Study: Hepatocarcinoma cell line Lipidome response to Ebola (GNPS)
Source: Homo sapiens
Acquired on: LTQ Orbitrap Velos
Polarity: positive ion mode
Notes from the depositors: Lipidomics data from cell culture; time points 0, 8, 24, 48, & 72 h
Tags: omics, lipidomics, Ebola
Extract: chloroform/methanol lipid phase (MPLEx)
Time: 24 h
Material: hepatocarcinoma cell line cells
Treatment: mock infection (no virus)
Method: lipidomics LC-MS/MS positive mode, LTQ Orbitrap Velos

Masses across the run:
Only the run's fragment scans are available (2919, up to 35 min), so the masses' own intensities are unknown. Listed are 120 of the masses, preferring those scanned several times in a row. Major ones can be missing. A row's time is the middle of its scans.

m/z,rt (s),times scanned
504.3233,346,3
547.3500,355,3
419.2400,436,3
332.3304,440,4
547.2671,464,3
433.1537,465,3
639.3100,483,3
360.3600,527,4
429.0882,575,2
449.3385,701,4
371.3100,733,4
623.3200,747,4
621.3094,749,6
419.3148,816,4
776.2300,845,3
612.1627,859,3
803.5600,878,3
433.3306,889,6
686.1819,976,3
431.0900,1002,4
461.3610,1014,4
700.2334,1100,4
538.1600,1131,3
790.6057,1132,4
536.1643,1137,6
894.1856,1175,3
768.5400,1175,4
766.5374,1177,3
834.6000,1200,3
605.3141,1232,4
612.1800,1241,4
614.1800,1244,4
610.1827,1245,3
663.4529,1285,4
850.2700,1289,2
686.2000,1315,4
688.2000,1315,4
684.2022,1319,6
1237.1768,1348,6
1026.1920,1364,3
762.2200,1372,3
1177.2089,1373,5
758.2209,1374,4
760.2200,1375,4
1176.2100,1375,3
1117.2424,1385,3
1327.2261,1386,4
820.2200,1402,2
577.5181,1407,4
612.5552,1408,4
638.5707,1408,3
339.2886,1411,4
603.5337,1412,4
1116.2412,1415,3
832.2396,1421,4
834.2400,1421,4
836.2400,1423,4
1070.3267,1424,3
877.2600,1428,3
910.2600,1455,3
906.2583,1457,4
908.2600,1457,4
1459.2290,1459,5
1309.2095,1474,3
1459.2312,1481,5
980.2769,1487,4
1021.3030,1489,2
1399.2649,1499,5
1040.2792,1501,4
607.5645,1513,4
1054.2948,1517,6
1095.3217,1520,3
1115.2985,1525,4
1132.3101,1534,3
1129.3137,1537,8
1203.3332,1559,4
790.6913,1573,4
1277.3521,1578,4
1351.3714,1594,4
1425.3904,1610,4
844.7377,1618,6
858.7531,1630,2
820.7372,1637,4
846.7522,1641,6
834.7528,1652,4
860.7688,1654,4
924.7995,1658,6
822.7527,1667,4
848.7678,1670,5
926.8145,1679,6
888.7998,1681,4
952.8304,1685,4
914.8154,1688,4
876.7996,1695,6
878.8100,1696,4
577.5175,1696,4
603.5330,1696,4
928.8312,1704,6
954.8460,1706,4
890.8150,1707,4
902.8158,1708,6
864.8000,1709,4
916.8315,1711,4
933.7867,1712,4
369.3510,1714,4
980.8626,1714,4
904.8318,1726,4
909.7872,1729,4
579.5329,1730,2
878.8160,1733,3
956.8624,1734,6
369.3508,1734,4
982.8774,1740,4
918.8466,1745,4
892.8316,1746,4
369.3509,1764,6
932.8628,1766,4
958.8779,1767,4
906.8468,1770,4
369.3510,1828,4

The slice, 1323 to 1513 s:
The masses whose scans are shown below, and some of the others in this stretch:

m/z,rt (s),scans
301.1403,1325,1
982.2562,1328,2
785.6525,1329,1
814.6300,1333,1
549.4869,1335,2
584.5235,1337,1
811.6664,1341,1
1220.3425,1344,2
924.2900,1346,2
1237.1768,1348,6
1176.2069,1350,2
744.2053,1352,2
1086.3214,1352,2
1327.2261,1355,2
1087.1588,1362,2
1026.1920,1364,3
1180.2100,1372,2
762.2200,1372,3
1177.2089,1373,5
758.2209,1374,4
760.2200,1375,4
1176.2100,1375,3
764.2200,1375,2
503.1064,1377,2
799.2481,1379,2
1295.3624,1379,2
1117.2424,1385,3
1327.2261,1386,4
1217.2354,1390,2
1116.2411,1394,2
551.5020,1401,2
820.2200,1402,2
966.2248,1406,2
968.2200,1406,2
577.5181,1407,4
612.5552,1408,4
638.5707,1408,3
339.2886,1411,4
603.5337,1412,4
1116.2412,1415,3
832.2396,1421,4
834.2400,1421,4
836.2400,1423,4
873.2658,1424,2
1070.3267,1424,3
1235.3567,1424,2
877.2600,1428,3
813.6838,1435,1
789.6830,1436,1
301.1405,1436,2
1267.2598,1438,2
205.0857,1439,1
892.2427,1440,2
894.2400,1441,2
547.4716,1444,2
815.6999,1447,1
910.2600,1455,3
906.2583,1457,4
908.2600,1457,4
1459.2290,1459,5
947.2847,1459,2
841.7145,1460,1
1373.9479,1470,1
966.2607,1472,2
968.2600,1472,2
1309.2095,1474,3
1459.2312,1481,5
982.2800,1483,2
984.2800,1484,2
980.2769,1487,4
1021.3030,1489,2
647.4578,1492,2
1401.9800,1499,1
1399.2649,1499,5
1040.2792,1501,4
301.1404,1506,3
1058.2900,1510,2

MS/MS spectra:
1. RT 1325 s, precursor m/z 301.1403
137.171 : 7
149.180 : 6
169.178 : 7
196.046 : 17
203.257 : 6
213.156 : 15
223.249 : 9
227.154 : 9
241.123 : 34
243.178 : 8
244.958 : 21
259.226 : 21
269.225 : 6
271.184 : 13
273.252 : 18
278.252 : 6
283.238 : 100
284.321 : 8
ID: The ion is C16H22NaO4+. Another ion of the same compound would help confirm this. Much of the strong signal is not assigned to this ion.

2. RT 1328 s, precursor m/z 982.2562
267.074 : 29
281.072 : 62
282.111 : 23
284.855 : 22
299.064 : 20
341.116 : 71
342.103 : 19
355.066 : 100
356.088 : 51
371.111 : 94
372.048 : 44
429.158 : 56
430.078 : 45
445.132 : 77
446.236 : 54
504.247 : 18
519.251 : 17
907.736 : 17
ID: Likely siloxane background ion. This scan alone may not settle the call. Estimated probability 0.93.

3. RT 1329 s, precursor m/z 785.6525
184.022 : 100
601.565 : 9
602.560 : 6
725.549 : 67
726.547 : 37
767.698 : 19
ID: The ion is C45H90N2O6P+. This scan alone may not settle the call. Much of the strong signal is not assigned to this ion.

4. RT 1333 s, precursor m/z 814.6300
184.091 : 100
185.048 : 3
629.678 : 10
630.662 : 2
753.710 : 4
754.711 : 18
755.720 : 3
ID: The ion is C46H89NO8P+. This scan alone may not settle the call. Much of the strong signal is not assigned to this ion.

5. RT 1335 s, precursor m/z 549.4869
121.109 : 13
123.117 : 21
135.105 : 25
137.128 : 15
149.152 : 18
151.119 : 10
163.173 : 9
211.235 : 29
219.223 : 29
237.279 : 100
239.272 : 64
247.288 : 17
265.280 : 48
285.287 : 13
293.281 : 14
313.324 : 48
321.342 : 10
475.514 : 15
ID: Ion formula probably C35H65O4+. This scan alone may not settle the call. Much of the strong signal is not assigned to this ion.

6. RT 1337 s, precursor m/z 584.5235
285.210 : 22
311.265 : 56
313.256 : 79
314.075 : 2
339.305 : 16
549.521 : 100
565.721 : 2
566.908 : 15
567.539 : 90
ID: Ion formula probably C35H70NO5+. Much of the strong signal is not assigned to this ion.

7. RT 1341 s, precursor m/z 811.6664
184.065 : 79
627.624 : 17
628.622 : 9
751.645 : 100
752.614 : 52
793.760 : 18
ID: Ion formula probably C47H92N2O6P+.

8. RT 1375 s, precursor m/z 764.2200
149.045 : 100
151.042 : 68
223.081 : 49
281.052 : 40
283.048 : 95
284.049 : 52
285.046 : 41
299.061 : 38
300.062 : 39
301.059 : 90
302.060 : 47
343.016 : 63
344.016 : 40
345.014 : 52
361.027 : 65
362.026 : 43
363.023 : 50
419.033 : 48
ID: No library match. No confident formula. Small ions: 149.045 C5H9O5+.

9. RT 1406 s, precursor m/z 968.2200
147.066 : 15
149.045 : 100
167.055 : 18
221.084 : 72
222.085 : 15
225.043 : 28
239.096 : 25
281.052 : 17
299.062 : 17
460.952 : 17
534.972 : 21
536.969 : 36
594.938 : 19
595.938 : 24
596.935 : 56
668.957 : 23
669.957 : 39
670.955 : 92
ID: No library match. No confident formula. Small ions: 149.045 C5H9O5+, 147.066 C7H7N4+.

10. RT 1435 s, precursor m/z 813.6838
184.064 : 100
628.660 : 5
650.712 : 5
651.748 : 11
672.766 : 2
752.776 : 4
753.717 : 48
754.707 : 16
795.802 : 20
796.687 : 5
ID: Probably SM 42:2;O2, C47H93N2O6P, as [M+H]+. This scan alone may not settle the call. Estimated probability 0.74.
Peak formulas, by exact mass:
184.064 C11H8N2O+•

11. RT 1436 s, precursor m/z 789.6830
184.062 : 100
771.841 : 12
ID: Tentatively the lipid SM 40:0;O2 (C45H93N2O6P, [M+H]+). This scan alone may not settle the call. Estimated probability 0.67.

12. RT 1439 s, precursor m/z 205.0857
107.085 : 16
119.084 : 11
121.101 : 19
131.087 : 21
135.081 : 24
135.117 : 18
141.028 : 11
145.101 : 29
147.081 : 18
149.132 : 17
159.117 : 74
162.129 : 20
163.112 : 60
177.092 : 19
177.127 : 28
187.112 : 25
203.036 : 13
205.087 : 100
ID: Ion formula probably C12H13O3+. This scan alone may not settle the call.

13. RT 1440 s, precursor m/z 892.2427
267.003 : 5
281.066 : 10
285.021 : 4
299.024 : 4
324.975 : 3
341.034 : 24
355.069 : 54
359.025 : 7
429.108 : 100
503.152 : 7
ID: Likely siloxane background ion. This scan alone may not settle the call. Estimated probability 0.93.

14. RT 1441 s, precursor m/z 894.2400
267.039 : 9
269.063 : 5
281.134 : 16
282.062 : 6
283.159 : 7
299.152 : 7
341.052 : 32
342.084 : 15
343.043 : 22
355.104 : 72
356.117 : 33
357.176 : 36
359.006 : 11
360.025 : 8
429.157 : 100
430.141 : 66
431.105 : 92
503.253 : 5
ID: Likely siloxane background ion. This scan alone may not settle the call. Estimated probability 0.93.

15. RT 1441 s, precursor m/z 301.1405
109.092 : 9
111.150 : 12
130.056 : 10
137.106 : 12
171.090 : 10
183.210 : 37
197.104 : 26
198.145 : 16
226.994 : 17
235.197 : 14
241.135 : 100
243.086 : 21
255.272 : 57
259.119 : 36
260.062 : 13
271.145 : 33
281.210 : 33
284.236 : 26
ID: Ion formula probably C16H22NaO4+. This scan alone may not settle the call. Much of the strong signal is not assigned to this ion.

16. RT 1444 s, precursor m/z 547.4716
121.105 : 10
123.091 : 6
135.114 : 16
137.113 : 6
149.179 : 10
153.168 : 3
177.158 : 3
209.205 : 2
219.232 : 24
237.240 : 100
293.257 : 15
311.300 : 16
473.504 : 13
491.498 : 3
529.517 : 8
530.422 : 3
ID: Ion formula probably C35H63O4+. This scan alone may not settle the call. Much of the strong signal is not assigned to this ion.

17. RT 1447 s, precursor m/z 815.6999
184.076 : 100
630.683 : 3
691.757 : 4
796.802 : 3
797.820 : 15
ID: Ion C47H96N2O6P+, likely [M+H]+ of C47H95N2O6P; structure open. Estimated probability 0.74. Likely class: Sphingolipids.
Peak formulas, by exact mass:
184.076 C12H10NO+

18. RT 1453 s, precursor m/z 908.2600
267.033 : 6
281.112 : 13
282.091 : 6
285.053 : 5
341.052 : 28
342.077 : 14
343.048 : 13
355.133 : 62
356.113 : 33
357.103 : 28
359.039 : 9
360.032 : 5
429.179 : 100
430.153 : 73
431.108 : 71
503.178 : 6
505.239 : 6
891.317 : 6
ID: Likely siloxane background ion. This scan alone may not settle the call. Estimated probability 0.93.

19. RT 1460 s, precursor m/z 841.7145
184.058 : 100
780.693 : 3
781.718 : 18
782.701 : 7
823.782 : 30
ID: Ion formula probably C49H98N2O6P+. This scan alone may not settle the call. Much of the strong signal is not assigned to this ion.

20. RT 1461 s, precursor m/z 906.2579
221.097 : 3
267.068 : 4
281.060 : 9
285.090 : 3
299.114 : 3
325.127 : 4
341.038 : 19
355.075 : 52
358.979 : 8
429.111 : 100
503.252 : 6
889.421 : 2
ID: Likely siloxane background ion. This scan alone may not settle the call. Estimated probability 0.93.

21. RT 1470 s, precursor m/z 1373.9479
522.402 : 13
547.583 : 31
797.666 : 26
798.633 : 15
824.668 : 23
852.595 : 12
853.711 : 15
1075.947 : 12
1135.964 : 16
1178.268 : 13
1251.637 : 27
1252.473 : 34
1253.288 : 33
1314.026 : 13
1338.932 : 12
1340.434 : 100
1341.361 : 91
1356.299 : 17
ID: Ion formula probably C75H139O17P2+. Another ion of the same compound would help confirm this.

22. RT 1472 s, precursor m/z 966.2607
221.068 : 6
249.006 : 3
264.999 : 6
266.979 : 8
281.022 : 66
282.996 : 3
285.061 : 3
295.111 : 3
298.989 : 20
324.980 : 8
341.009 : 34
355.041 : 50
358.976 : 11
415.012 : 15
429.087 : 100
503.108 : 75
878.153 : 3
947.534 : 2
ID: Likely siloxane background ion. This scan alone may not settle the call. Estimated probability 0.93.

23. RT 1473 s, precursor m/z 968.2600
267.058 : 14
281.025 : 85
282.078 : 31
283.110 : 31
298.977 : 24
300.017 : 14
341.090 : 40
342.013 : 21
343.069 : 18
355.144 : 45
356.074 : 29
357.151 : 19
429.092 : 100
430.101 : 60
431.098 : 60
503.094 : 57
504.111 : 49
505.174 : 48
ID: Likely siloxane background ion. This scan alone may not settle the call. Estimated probability 0.93.

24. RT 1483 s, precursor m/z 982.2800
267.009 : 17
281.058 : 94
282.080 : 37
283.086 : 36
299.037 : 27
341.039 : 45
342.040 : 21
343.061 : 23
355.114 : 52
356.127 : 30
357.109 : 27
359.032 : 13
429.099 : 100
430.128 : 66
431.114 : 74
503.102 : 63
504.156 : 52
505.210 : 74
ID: Ion formula probably C43H52NO25+. This scan alone may not settle the call. Estimated probability 0.74.
Peak formulas, by exact mass:
343.061 C21H11O5+
356.127 C23H18NO3+
359.032 C9H13NO14+•
429.099 C28H15NO4+•
430.128 C25H20NO6+
431.114 C25H19O7+
503.102 C30H17NO7+•
504.156 C17H30NO16+
505.210 C29H31NO7+•

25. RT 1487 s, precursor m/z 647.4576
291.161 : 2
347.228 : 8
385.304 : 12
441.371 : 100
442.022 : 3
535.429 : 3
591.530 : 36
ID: The ion is C42H64O3P+. This scan alone may not settle the call.

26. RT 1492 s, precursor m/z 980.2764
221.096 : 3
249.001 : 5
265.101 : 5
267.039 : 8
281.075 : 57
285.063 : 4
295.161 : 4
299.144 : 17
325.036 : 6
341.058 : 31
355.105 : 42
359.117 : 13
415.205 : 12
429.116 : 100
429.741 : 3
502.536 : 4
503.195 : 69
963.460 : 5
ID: Likely siloxane background ion. This scan alone may not settle the call. Estimated probability 0.93.

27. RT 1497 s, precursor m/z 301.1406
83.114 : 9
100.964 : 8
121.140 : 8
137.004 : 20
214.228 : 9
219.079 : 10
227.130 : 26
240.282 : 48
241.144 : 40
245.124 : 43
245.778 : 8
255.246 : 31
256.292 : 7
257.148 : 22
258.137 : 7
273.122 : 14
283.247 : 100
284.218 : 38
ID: Ion formula probably C16H22NaO4+. This scan alone may not settle the call. Much of the strong signal is not assigned to this ion.

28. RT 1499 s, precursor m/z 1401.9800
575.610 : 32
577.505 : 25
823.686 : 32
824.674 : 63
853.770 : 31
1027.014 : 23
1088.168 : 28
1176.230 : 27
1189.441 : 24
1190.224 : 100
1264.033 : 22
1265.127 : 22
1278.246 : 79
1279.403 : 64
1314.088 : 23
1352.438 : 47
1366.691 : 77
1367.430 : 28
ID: Ion formula probably C77H143O17P2+. Another ion of the same compound would help confirm this. Much of the strong signal is not assigned to this ion.

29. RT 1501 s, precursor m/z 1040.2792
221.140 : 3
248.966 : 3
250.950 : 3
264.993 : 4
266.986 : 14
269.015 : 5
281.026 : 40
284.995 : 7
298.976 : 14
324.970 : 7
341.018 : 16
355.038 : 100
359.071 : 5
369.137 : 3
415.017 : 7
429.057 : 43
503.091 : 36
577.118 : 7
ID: Likely siloxane background ion. This scan alone may not settle the call. Estimated probability 0.93.

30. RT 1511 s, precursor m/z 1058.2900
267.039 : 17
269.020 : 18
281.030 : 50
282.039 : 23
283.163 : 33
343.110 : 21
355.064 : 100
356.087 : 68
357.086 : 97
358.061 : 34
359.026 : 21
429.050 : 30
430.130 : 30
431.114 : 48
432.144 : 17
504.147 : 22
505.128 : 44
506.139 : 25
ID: Likely siloxane background ion. This scan alone may not settle the call. Estimated probability 0.93.

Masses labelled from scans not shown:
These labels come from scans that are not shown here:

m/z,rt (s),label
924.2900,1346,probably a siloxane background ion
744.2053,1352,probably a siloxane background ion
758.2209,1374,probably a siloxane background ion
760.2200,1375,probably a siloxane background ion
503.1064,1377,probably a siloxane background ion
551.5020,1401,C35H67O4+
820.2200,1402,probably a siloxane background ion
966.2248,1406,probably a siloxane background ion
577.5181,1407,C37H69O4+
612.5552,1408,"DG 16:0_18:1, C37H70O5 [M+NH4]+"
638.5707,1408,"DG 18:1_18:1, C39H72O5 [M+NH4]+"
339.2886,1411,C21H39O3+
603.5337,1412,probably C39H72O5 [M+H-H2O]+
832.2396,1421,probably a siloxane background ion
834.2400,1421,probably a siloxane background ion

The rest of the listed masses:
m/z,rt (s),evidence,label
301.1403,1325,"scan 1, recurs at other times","probably C16H22NaO4+ (the spectrum may be mixed) (perhaps background, or a peak's tail)"
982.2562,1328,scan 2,probably a siloxane background ion
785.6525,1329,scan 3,probably C45H90N2O6P+ (the spectrum may be mixed)
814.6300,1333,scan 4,probably C46H89NO8P+ (the spectrum may be mixed)
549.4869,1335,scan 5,tentatively C35H65O4+ (the spectrum may be mixed)
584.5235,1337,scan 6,tentatively C35H70NO5+ (the spectrum may be mixed)
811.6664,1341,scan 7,tentatively C47H92N2O6P+
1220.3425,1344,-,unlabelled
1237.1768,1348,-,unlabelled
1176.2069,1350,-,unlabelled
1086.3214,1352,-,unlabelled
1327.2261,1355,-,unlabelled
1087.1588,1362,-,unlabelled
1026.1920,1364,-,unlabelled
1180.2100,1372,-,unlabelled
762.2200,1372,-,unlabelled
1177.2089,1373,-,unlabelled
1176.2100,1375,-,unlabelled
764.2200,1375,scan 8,unlabelled
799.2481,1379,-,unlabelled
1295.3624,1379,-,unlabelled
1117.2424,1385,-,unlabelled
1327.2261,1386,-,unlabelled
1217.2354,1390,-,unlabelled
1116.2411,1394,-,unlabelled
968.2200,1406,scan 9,unlabelled
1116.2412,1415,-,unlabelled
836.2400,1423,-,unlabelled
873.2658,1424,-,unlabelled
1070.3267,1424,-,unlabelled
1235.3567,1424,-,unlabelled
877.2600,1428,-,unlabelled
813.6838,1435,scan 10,"likely SM 42:2;O2, C47H93N2O6P [M+H]+"
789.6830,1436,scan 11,"tentatively SM 40:0;O2, C45H93N2O6P [M+H]+"
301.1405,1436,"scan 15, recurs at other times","tentatively C16H22NaO4+ (the spectrum may be mixed) (perhaps background, or a peak's tail)"
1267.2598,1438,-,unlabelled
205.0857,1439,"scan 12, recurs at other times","tentatively C12H13O3+ (perhaps background, or a peak's tail)"
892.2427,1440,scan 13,probably a siloxane background ion
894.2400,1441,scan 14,probably a siloxane background ion
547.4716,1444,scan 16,tentatively C35H63O4+ (the spectrum may be mixed)
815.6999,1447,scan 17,probably C47H95N2O6P [M+H]+
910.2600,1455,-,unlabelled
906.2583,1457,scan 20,probably a siloxane background ion
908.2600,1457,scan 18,probably a siloxane background ion
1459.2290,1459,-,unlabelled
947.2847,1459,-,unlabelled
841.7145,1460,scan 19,tentatively C49H98N2O6P+ (the spectrum may be mixed)
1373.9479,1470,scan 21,tentatively C75H139O17P2+
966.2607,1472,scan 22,probably a siloxane background ion
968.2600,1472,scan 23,probably a siloxane background ion
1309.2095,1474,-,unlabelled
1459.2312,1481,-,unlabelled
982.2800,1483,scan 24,tentatively C43H52NO25+
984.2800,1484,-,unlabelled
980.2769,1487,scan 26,probably a siloxane background ion
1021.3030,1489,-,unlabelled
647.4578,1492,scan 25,probably C42H64O3P+
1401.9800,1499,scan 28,tentatively C77H143O17P2+ (the spectrum may be mixed)
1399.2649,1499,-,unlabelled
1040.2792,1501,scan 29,probably a siloxane background ion
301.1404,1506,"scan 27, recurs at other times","tentatively C16H22NaO4+ (the spectrum may be mixed) (perhaps background, or a peak's tail)"
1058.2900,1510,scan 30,probably a siloxane background ion